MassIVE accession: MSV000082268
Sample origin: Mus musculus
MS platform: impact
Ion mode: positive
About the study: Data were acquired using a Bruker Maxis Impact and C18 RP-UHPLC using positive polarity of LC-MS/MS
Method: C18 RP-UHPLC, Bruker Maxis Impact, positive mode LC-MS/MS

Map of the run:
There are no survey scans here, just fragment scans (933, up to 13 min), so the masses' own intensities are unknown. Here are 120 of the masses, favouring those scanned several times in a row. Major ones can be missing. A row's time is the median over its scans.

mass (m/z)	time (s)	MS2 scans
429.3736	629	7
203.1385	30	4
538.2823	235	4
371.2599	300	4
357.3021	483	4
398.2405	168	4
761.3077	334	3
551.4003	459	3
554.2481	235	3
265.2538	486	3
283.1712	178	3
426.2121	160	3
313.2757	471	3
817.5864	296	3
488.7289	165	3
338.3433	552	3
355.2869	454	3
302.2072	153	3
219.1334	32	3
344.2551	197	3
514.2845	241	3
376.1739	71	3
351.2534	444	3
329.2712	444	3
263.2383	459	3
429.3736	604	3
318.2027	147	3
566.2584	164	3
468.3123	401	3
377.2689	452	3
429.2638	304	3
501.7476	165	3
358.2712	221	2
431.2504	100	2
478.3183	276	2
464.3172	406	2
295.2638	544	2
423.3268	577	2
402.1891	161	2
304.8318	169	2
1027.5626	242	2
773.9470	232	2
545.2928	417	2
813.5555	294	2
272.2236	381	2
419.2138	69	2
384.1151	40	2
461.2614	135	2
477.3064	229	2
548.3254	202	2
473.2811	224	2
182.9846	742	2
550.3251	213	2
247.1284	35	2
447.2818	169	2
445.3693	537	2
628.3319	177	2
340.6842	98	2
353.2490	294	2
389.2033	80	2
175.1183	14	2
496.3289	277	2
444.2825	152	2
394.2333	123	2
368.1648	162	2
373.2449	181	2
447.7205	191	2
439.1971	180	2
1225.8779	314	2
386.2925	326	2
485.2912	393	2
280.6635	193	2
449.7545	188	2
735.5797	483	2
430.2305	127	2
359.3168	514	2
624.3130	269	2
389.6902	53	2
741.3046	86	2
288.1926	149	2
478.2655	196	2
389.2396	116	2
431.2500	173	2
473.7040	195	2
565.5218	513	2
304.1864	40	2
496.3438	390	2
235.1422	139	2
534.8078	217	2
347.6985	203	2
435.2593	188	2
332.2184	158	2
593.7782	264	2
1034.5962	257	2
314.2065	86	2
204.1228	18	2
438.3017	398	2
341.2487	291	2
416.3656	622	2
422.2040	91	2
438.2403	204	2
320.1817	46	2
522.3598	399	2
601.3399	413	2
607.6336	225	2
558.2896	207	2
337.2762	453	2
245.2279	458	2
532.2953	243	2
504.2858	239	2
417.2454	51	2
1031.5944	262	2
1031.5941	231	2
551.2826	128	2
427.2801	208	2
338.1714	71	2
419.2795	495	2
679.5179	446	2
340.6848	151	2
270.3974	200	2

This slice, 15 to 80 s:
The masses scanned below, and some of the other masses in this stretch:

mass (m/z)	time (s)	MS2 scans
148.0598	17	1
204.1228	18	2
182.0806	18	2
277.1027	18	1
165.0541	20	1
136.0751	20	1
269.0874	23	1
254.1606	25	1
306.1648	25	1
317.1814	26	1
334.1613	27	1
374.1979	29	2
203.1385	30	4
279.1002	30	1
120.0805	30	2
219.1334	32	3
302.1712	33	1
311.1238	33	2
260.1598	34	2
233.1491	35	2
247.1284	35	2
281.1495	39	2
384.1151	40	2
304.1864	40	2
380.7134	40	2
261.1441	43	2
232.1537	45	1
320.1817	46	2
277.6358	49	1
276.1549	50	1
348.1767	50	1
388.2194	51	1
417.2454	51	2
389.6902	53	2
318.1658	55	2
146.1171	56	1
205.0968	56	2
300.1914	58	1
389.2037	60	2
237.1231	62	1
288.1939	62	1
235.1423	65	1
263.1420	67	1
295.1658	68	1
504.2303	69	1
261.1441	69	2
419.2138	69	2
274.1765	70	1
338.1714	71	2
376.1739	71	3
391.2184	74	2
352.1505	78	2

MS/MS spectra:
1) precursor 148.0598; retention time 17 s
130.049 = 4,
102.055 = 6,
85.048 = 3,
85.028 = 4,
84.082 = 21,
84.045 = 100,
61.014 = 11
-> C5H9NO4, seen as [M+H]+; assigned to glutamic acid, NC(CCC(=O)O)C(=O)O. (p = 0.97).
Peak formulas, by exact mass: m/z 102.055 C4H8NO2+ (CH2O2 lost); m/z 85.028 C4H5O2+ (CH5NO2 lost); m/z 84.045 C4H6NO+ (CH2O2 + H2O lost)
Chance of each structure for C5H9NO4 [M+H]+: 0.97 glutamic acid, NC(CCC(=O)O)C(=O)O; 0.03 none of these

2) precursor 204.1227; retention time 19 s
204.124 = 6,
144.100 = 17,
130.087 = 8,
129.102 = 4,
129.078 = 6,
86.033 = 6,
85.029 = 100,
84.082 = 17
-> Composition C9H18NO4+; not identified further. (p = 1.00).
Peak formulas, by exact mass: m/z 204.124 C9H18NO4+ precursor; m/z 130.087 C6H12NO2+ (C3H6O2 lost); m/z 85.029 C4H5O2+; m/z 84.082 C5H10N+

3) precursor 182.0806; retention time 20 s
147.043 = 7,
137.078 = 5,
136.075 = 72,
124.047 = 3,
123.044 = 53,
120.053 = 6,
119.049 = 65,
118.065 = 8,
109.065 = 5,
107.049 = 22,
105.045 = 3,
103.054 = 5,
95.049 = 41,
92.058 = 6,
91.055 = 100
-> Tyrosine, C9H11NO3, [M+H]+, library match (level 2). SMILES NC(Cc1ccc(O)cc1)C(=O)O. Compound class: Organic acids and derivatives / Carboxylic acids and derivatives.
Peak formulas, by exact mass: m/z 136.075 C8H10NO+ tyrosine immonium; m/z 123.044 C7H7O2+ (C2H5NO lost); m/z 119.049 C8H7O+ (CH5NO2 lost); m/z 118.065 C8H8N+ (CH2O2 + H2O lost); m/z 109.065 C7H9O+ (C2H3NO2 lost); m/z 107.049 C7H7O+ hydroxybenzyl; m/z 103.054 C8H7+ (CH5NO3 lost); m/z 95.049 C6H7O+ (C3H5NO2 lost); m/z 91.055 C7H7+ benzyl/tropylium

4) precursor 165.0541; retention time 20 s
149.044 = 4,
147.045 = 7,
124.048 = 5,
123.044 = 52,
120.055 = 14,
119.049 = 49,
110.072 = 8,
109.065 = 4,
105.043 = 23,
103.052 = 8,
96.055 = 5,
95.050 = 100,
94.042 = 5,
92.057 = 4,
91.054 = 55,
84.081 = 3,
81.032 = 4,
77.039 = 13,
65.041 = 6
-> Comes out with scan 3, and together they fit one molecule, C9H11NO3, as [M+H]+ there and [M+H-NH3]+ here. That would make the ion C9H9O3+.
Peak formulas, by exact mass: m/z 147.045 C9H7O2+ (H2O lost); m/z 123.044 C7H7O2+ (C2H2O lost); m/z 119.049 C8H7O+ (CH2O2 lost); m/z 109.065 C7H9O+ (C2O2 lost); m/z 95.050 C6H7O+ (C3H2O2 lost); m/z 91.054 C7H7+ (C2H2O3 lost); m/z 77.039 C6H5+ (C3H4O3 lost)

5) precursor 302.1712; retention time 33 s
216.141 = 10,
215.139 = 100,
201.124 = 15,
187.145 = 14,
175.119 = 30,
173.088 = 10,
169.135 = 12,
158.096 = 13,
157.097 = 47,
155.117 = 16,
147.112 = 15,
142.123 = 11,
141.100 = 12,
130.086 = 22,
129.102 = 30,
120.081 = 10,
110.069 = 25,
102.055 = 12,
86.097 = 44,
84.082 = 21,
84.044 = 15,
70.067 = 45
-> Ion C13H24N3O5+, likely [M+H]+ of C13H23N3O5; structure open. (p = 0.95).
Peak formulas, by exact mass: m/z 215.139 C10H19N2O3+ (C3H5NO2 lost); m/z 201.124 C9H17N2O3+; m/z 187.145 C9H19N2O2+; m/z 169.135 C9H17N2O+; m/z 158.096 C11H12N+; m/z 157.097 C7H13N2O2+; m/z 155.117 C8H15N2O+; m/z 147.112 C6H15N2O2+; m/z 142.123 C8H16NO+; m/z 130.086 C6H12NO2+; m/z 129.102 C6H13N2O+; m/z 102.055 C4H8NO2+; m/z 86.097 C5H12N+; m/z 84.082 C5H10N+; m/z 84.044 C4H6NO+; m/z 70.067 C4H8N+

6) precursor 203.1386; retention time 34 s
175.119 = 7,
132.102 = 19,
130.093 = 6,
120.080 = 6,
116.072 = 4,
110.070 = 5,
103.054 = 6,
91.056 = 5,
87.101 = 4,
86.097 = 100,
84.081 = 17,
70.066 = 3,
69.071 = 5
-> Ion C9H19N2O3+, likely [M+H]+ of C9H18N2O3; structure open. (p = 0.96). Likely class: Carboxylic acids and derivatives.
Peak formulas, by exact mass: m/z 132.102 C6H14NO2+ (C3H5NO lost); m/z 116.072 C5H10NO2+ (C4H9NO lost); m/z 103.054 C8H7+; m/z 86.097 C5H12N+; m/z 84.081 C5H10N+; m/z 69.071 C5H9+
Chance of each structure for C9H18N2O3 [M+H]+: 0.13 Ala-Ile, CCC(C)C(NC(=O)C(C)N)C(=O)O; 0.04 Ala-Leu, CC(C)CC(NC(=O)C(C)N)C(=O)O; 0.83 none of these

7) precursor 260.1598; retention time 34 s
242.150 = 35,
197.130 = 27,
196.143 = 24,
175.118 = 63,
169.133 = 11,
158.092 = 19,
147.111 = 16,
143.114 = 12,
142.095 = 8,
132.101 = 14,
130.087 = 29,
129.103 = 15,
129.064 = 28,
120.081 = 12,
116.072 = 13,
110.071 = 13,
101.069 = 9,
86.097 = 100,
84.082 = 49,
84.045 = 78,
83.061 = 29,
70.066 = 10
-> Ion C11H22N3O4+, likely [M+H]+ of C11H21N3O4; structure open. (p = 0.98). Likely class: Carboxylic acids and derivatives.
Peak formulas, by exact mass: m/z 242.150 C11H20N3O3+ (H2O lost); m/z 197.130 C10H17N2O2+ (CH5NO2 lost); m/z 196.143 C10H18N3O+ (CH2O2 + H2O lost); m/z 169.133 C9H17N2O+ (C2H5NO3 lost); m/z 158.092 C6H12N3O2+; m/z 132.101 C6H14NO2+; m/z 130.087 C6H12NO2+; m/z 129.103 C6H13N2O+; m/z 116.072 C5H10NO2+; m/z 110.071 C5H8N3+; m/z 86.097 C5H12N+; m/z 84.082 C5H10N+; m/z 84.045 C4H6NO+; m/z 83.061 C4H7N2+; m/z 70.066 C4H8N+

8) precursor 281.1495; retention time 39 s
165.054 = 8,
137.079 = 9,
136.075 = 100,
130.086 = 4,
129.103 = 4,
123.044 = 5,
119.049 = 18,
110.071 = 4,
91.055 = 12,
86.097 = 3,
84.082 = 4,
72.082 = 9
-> Ion C14H21N2O4+, likely [M+H]+ of C14H20N2O4; structure open. (p = 0.98).
Peak formulas, by exact mass: m/z 165.054 C9H9O3+; m/z 136.075 C8H10NO+; m/z 130.086 C6H12NO2+; m/z 129.103 C6H13N2O+; m/z 123.044 C7H7O2+; m/z 119.049 C8H7O+; m/z 91.055 C7H7+; m/z 84.082 C5H10N+; m/z 72.082 C4H10N+
Chance of each structure for C14H20N2O4 [M+H]+: 0.11 CCCC(N)C(=O)NC(Cc1ccc(O)cc1)C(=O)O; 0.05 Tyrosyl-Valine, CC(C)C(NC(=O)C(N)Cc1ccc(O)cc1)C(=O)O; 0.03 CCC(CN)C(=O)NC(Cc1ccc(O)cc1)C(=O)O; 0.81 none of these

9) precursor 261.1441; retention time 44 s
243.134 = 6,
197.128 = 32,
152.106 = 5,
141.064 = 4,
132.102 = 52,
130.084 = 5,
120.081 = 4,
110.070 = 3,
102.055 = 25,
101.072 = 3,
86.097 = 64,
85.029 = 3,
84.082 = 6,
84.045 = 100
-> Ion C11H21N2O5+, likely [M+H]+ of C11H20N2O5; structure open. (p = 1.00). Likely class: Carboxylic acids and derivatives.
Peak formulas, by exact mass: m/z 243.134 C11H19N2O4+ (H2O lost); m/z 197.128 C10H17N2O2+ (CH2O2 + H2O lost); m/z 152.106 C9H14NO+; m/z 132.102 C6H14NO2+; m/z 102.055 C4H8NO2+; m/z 86.097 C5H12N+; m/z 84.082 C5H10N+; m/z 84.045 C4H6NO+
Chance of each structure for C11H20N2O5 [M+H]+: 0.50 Glu-Leu, CC(C)CC(NC(=O)C(N)CCC(=O)O)C(=O)O; 0.04 glutamylisoleucine, CCC(C)C(NC(=O)C(N)CCC(=O)O)C(=O)O; 0.46 none of these

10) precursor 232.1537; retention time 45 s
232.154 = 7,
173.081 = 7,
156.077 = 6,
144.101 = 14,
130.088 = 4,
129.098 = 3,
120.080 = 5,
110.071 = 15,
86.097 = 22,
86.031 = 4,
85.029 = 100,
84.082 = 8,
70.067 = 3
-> Composition C11H22NO4+; not identified further. (p = 1.00). Likely class: Fatty Acyls.
Peak formulas, by exact mass: m/z 232.154 C11H22NO4+ precursor; m/z 173.081 C8H13O4+ (C3H9N lost); m/z 86.097 C5H12N+; m/z 85.029 C4H5O2+; m/z 84.082 C5H10N+

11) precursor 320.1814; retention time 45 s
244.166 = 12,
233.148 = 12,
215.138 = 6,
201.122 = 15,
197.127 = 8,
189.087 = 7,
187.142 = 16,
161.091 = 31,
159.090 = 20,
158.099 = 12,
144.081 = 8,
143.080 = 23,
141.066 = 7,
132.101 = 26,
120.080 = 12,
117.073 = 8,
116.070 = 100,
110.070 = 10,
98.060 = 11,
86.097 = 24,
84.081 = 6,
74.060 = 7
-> Ion C13H26N3O6+, likely [M+H]+ of C13H25N3O6; structure open. (p = 0.91).
Peak formulas, by exact mass: m/z 244.166 C11H22N3O3+ (C2H4O3 lost); m/z 233.148 C10H21N2O4+ (C3H5NO2 lost); m/z 215.138 C10H19N2O3+; m/z 201.122 C9H17N2O3+; m/z 189.087 C7H13N2O4+; m/z 141.066 C6H9N2O2+; m/z 132.101 C6H14NO2+; m/z 116.070 C5H10NO2+; m/z 110.070 C5H8N3+; m/z 98.060 C5H8NO+; m/z 86.097 C5H12N+; m/z 84.081 C5H10N+; m/z 74.060 C3H8NO+
Chance of each structure for C13H25N3O6 [M+H]+: 0.14 Ser-Thr-Ile, CCC(C)C(NC(=O)C(NC(=O)C(N)CO)C(C)O)C(=O)O; 0.10 Ser-Thr-Leu, CC(C)CC(NC(=O)C(NC(=O)C(N)CO)C(C)O)C(=O)O; 0.76 none of these

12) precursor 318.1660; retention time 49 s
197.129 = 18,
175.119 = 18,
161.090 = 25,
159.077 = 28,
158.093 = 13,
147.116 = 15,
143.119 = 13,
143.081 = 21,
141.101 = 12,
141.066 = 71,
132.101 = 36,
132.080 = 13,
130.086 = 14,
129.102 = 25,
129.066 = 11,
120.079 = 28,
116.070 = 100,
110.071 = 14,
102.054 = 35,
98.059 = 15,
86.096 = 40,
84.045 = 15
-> Ion formula probably C13H24N3O6+. This scan alone may not settle the call. (p = 0.75).
Peak formulas, by exact mass: m/z 197.129 C10H17N2O2+; m/z 159.077 C6H11N2O3+; m/z 158.093 C6H12N3O2+; m/z 147.116 C11H15+; m/z 143.119 C7H15N2O+; m/z 143.081 C6H11N2O2+; m/z 141.101 C7H13N2O+; m/z 141.066 C6H9N2O2+; m/z 132.101 C6H14NO2+; m/z 132.080 C9H10N+; m/z 130.086 C6H12NO2+; m/z 129.102 C6H13N2O+; m/z 129.066 C5H9N2O2+; m/z 116.070 C5H10NO2+; m/z 110.071 C5H8N3+; m/z 102.054 C4H8NO2+; m/z 98.059 C5H8NO+; m/z 86.096 C5H12N+; m/z 84.045 C4H6NO+
Chance of each structure for C13H23N3O6 [M+H]+: 0.13 Gly-Glu-Leu, CC(C)CC(NC(=O)C(CCC(=O)O)NC(=O)CN)C(=O)O; 0.05 Leu-Glu-Gly, CC(C)CC(N)C(=O)NC(CCC(=O)O)C(=O)NCC(=O)O; 0.05 Glu-Gly-Leu, CC(C)CC(NC(=O)CNC(=O)C(N)CCC(=O)O)C(=O)O; 0.04 Gly-Glu-Ile, CCC(C)C(NC(=O)C(CCC(=O)O)NC(=O)CN)C(=O)O; 0.03 Glu-Gly-Ile, CCC(C)C(NC(=O)CNC(=O)C(N)CCC(=O)O)C(=O)O; 0.70 none of these

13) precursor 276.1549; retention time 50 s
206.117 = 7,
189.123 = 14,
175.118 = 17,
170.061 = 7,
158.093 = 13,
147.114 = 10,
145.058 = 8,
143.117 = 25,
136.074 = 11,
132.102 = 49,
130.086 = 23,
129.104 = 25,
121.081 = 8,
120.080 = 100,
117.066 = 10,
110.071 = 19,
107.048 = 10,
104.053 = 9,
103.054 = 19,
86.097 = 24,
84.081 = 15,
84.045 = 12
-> Ion C11H22N3O5+, likely [M+H]+ of C11H21N3O5; structure open. (p = 0.90). Likely class: Carboxylic acids and derivatives.
Peak formulas, by exact mass: m/z 189.123 C8H17N2O3+ (C3H5NO2 lost); m/z 158.093 C6H12N3O2+; m/z 147.114 C6H15N2O2+; m/z 132.102 C6H14NO2+; m/z 130.086 C6H12NO2+; m/z 129.104 C6H13N2O+; m/z 117.066 C4H9N2O2+; m/z 110.071 C5H8N3+; m/z 103.054 C8H7+; m/z 86.097 C5H12N+; m/z 84.081 C5H10N+; m/z 84.045 C4H6NO+

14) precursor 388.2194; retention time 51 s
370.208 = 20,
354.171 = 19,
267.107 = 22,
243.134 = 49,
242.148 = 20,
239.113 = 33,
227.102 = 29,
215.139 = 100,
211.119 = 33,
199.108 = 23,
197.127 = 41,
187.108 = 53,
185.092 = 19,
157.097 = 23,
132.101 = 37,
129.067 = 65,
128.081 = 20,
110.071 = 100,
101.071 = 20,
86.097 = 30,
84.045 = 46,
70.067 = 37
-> Ion C16H30N5O6+, likely [M+H]+ of C16H29N5O6; structure open. (p = 0.96).
Peak formulas, by exact mass: m/z 370.208 C16H28N5O5+ (H2O lost); m/z 243.134 C11H19N2O4+; m/z 239.113 C10H15N4O3+; m/z 215.139 C10H19N2O3+; m/z 199.108 C9H15N2O3+; m/z 187.108 C8H15N2O3+; m/z 185.092 C8H13N2O3+; m/z 132.101 C6H14NO2+; m/z 129.067 C5H9N2O2+; m/z 110.071 C5H8N3+; m/z 101.071 C4H9N2O+; m/z 86.097 C5H12N+; m/z 84.045 C4H6NO+; m/z 70.067 C4H8N+
Chance of each structure for C16H29N5O6 [M+H]+: 0.09 Gln-Gln-Ile, CCC(C)C(NC(=O)C(CCC(N)=O)NC(=O)C(N)CCC(N)=O)C(=O)O; 0.05 Gln-Gln-Leu, CC(C)CC(NC(=O)C(CCC(N)=O)NC(=O)C(N)CCC(N)=O)C(=O)O; 0.86 none of these

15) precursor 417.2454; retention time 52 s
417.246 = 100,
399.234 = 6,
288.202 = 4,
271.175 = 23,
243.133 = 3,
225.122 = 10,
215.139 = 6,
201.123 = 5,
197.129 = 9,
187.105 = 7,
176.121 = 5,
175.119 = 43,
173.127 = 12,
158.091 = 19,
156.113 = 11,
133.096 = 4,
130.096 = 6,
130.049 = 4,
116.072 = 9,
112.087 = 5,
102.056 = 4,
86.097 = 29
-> Ion C17H33N6O6+, likely [M+H]+ of C17H32N6O6; structure open. (p = 0.92). Likely class: Polypeptides.
Peak formulas, by exact mass: m/z 417.246 C17H33N6O6+ precursor; m/z 399.234 C17H31N6O5+ (H2O lost); m/z 288.202 C12H26N5O3+; m/z 215.139 C10H19N2O3+; m/z 197.129 C10H17N2O2+; m/z 175.119 C6H15N4O2+; m/z 156.113 C7H14N3O+; m/z 130.049 C5H8NO3+; m/z 116.072 C5H10NO2+; m/z 112.087 C5H10N3+; m/z 102.056 C4H8NO2+; m/z 86.097 C5H12N+

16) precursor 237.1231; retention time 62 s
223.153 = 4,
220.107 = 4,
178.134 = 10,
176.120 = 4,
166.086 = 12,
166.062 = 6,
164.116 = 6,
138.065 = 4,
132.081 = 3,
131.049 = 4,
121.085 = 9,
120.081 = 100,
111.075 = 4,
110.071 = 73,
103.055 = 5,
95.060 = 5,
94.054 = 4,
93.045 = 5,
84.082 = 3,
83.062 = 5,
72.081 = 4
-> Ion C12H17N2O3+, likely [M+H]+ of C12H16N2O3; structure open. (p = 0.92). Likely class: Carboxylic acids and derivatives.
Peak formulas, by exact mass: m/z 166.086 C9H12NO2+ (C3H5NO lost); m/z 131.049 C9H7O+; m/z 103.055 C8H7+; m/z 95.060 C5H7N2+; m/z 93.045 C5H5N2+; m/z 83.062 C4H7N2+

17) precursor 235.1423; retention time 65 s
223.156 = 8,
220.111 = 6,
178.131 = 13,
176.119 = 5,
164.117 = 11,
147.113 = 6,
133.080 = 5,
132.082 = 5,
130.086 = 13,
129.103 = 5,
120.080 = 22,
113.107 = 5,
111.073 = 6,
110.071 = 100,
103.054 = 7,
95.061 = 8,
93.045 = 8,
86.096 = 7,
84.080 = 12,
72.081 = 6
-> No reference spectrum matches. Formula: undetermined. Low-mass fragments fit 95.061 C5H7N2+, 86.096 C5H12N+, 84.080 C5H10N+, 72.081 C4H10N+.

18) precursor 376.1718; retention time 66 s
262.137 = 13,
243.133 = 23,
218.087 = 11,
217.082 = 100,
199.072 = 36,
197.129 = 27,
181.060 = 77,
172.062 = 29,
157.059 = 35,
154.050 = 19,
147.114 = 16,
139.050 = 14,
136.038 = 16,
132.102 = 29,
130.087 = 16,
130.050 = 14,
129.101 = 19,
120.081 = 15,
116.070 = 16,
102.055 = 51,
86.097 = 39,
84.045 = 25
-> Ion C15H26N3O8+, likely [M+H]+ of C15H25N3O8; structure open. (p = 0.94). Likely class: Polypeptides.
Peak formulas, by exact mass: m/z 243.133 C11H19N2O4+; m/z 217.082 C8H13N2O5+; m/z 199.072 C8H11N2O4+; m/z 197.129 C10H17N2O2+; m/z 181.060 C8H9N2O3+; m/z 172.062 C7H10NO4+; m/z 154.050 C7H8NO3+; m/z 147.114 C6H15N2O2+; m/z 139.050 C6H7N2O2+; m/z 132.102 C6H14NO2+; m/z 130.087 C6H12NO2+; m/z 130.050 C5H8NO3+; m/z 116.070 C5H10NO2+; m/z 102.055 C4H8NO2+; m/z 86.097 C5H12N+; m/z 84.045 C4H6NO+
Chance of each structure for C15H25N3O8 [M+H]+: 0.10 Asp-Glu-Leu, CC(C)CC(NC(=O)C(CCC(=O)O)NC(=O)C(N)CC(=O)O)C(=O)O; 0.07 Asp-Glu-Ile, CCC(C)C(NC(=O)C(CCC(=O)O)NC(=O)C(N)CC(=O)O)C(=O)O; 0.04 Glu-Asp-Ile, CCC(C)C(NC(=O)C(CC(=O)O)NC(=O)C(N)CCC(=O)O)C(=O)O; 0.79 none of these

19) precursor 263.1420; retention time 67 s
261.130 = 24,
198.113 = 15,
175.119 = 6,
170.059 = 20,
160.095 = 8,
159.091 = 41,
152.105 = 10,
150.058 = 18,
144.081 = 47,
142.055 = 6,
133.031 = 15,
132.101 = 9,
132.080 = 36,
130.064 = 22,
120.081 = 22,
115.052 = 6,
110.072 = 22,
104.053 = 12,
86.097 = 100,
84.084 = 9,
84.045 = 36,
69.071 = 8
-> Tentatively Leu-met, CSCCC(NC(=O)C(N)CC(C)C)C(=O)O or a related isomer (C11H22N2O3S, [M+H]+). (p = 0.53). Likely class: Carboxylic acids and derivatives.
Peak formulas, by exact mass: m/z 198.113 C10H16NO3+; m/z 159.091 C10H11N2+; m/z 150.058 C5H12NO2S+; m/z 144.081 C10H10N+; m/z 133.031 C5H9O2S+; m/z 132.101 C6H14NO2+; m/z 132.080 C9H10N+; m/z 104.053 C4H10NS+; m/z 86.097 C5H12N+; m/z 84.045 C4H6NO+; m/z 69.071 C5H9+

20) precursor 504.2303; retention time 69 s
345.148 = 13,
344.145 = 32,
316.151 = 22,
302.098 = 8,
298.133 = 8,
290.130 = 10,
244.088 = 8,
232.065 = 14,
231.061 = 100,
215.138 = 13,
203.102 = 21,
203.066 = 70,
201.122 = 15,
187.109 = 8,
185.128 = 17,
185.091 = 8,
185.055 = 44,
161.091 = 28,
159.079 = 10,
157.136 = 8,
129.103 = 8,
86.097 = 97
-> Ion C20H34N5O10+, likely [M+H]+ of C20H33N5O10; structure open. (p = 0.96). Likely class: Polypeptides.
Peak formulas, by exact mass: m/z 316.151 C13H22N3O6+; m/z 290.130 C6H20N5O8+; m/z 231.061 C8H11N2O6+; m/z 215.138 C10H19N2O3+; m/z 203.066 C7H11N2O5+; m/z 187.109 C8H15N2O3+; m/z 185.128 C9H17N2O2+; m/z 129.103 C6H13N2O+; m/z 86.097 C5H12N+
Chance of each structure for C20H33N5O10 [M+H]+: 0.19 CC(C)CC(NC(=O)C(CC(=O)O)NC(=O)C(N)CC(=O)O)C(=O)NC(C)C(=O)NC(C)C(=O)O (in silico); 0.81 none of these

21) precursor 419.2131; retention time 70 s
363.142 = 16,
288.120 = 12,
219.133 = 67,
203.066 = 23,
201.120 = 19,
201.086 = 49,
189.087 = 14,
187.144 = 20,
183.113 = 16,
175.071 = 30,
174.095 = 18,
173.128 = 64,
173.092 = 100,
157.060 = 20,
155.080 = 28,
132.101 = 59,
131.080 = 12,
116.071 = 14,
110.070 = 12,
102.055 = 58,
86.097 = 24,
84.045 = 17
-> Ion C17H31N4O8+, likely [M+H]+ of C17H30N4O8; structure open. (p = 0.96). Likely class: Polypeptides.
Peak formulas, by exact mass: m/z 288.120 C11H18N3O6+; m/z 219.133 C9H19N2O4+; m/z 203.066 C7H11N2O5+; m/z 201.086 C8H13N2O4+; m/z 189.087 C7H13N2O4+; m/z 187.144 C9H19N2O2+; m/z 183.113 C9H15N2O2+; m/z 175.071 C6H11N2O4+; m/z 173.128 C8H17N2O2+; m/z 173.092 C7H13N2O3+; m/z 157.060 C6H9N2O3+; m/z 132.101 C6H14NO2+; m/z 116.071 C5H10NO2+; m/z 110.070 C5H8N3+; m/z 102.055 C4H8NO2+; m/z 86.097 C5H12N+; m/z 84.045 C4H6NO+

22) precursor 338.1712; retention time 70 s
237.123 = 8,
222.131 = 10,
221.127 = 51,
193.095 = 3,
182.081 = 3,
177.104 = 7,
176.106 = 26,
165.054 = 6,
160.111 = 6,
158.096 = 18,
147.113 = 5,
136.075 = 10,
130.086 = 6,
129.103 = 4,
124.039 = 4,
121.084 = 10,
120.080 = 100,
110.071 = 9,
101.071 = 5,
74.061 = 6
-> Tentatively Thr-Phe-Ala, CC(NC(=O)C(Cc1ccccc1)NC(=O)C(N)C(C)O)C(=O)O or a related isomer (C16H23N3O5, [M+H]+). (p = 0.55).
Peak formulas, by exact mass: m/z 237.123 C12H17N2O3+; m/z 221.127 C12H17N2O2+; m/z 177.104 C10H13N2O+; m/z 176.106 C11H14NO+; m/z 165.054 C9H9O3+; m/z 158.096 C11H12N+; m/z 147.113 C6H15N2O2+; m/z 136.075 C8H10NO+; m/z 130.086 C6H12NO2+; m/z 110.071 C5H8N3+; m/z 101.071 C4H9N2O+; m/z 74.061 C3H8NO+

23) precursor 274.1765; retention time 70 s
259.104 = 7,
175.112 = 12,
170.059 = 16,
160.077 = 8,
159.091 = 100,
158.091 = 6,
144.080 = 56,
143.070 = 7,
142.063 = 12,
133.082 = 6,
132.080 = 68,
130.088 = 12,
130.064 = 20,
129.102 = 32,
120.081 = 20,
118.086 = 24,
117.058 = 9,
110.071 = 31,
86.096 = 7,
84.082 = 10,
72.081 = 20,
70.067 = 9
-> Ion formula probably C12H24N3O4+. (p = 0.69).
Peak formulas, by exact mass: m/z 160.077 C10H10NO+; m/z 159.091 C10H11N2+; m/z 144.080 C10H10N+; m/z 143.070 C7H11O3+; m/z 132.080 C9H10N+; m/z 130.064 C9H8N+; m/z 129.102 C6H13N2O+; m/z 118.086 C5H12NO2+; m/z 110.071 C5H8N3+; m/z 86.096 C5H12N+; m/z 72.081 C4H10N+; m/z 70.067 C4H8N+

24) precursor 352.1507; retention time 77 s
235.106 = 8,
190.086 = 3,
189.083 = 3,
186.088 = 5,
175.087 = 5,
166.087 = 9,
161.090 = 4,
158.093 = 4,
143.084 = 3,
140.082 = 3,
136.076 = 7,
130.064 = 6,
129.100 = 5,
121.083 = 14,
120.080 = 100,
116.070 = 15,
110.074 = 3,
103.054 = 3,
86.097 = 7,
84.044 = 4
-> Ion C16H22N3O6+, likely [M+H]+ of C16H21N3O6; structure open. (p = 0.92).
Peak formulas, by exact mass: m/z 186.088 C7H12N3O3+; m/z 175.087 C10H11N2O+; m/z 166.087 C9H12NO2+; m/z 158.093 C6H12N3O2+; m/z 136.076 C8H10NO+; m/z 130.064 C9H8N+; m/z 116.070 C5H10NO2+; m/z 86.097 C5H12N+

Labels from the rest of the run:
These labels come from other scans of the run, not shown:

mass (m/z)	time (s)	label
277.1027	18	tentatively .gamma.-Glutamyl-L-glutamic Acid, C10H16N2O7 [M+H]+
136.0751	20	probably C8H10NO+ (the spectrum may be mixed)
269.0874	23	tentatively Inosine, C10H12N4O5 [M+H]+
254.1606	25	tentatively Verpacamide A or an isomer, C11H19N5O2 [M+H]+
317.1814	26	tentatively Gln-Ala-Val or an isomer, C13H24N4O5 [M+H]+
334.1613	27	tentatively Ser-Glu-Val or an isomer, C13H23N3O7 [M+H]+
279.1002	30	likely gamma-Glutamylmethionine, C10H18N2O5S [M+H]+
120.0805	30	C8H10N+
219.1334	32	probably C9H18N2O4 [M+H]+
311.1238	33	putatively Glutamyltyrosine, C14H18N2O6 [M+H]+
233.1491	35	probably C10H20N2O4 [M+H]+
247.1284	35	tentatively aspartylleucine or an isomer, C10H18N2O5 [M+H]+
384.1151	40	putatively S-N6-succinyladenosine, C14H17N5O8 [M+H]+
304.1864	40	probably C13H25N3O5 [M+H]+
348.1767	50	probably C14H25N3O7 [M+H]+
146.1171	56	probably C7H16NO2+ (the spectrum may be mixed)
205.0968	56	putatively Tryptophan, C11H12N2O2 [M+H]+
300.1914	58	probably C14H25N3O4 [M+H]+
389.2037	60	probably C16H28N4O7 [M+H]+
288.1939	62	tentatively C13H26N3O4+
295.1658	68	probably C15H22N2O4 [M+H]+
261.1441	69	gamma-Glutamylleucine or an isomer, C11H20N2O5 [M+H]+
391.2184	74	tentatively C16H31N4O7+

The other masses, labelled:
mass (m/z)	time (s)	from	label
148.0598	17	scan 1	glutamic acid, C5H9NO4 [M+H]+
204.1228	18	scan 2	C9H18NO4+
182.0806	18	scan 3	putatively Tyrosine, C9H11NO3 [M+H]+
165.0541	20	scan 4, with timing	probably [M+H-NH3]+ of the molecule that gives 182.0806 (putatively Tyrosine)
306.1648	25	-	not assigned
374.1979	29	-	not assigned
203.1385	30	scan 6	probably C9H18N2O3 [M+H]+
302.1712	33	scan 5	probably C13H23N3O5 [M+H]+
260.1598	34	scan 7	probably C11H21N3O4 [M+H]+
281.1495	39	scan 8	probably C14H20N2O4 [M+H]+
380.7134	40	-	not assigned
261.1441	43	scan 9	probably C11H20N2O5 [M+H]+
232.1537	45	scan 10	C11H22NO4+
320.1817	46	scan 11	probably C13H25N3O6 [M+H]+
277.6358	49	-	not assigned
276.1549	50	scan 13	probably C11H21N3O5 [M+H]+
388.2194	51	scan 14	probably C16H29N5O6 [M+H]+
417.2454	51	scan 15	probably C17H32N6O6 [M+H]+
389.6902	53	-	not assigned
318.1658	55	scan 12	tentatively C13H24N3O6+
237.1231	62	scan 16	probably C12H16N2O3 [M+H]+
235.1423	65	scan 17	not assigned
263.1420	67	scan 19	tentatively Leu-met or an isomer, C11H22N2O3S [M+H]+
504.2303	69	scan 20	probably C20H33N5O10 [M+H]+
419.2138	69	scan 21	probably C17H30N4O8 [M+H]+
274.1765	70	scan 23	tentatively C12H24N3O4+
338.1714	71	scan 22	tentatively Thr-Phe-Ala or an isomer, C16H23N3O5 [M+H]+
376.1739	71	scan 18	probably C15H25N3O8 [M+H]+
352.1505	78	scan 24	probably C16H21N3O6 [M+H]+

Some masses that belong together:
- At 18 s, 2 masses probably come from one molecule, putatively Tyrosine (C9H11NO3): 182.0806 [M+H]+ and 165.0541 [M+H-NH3]+.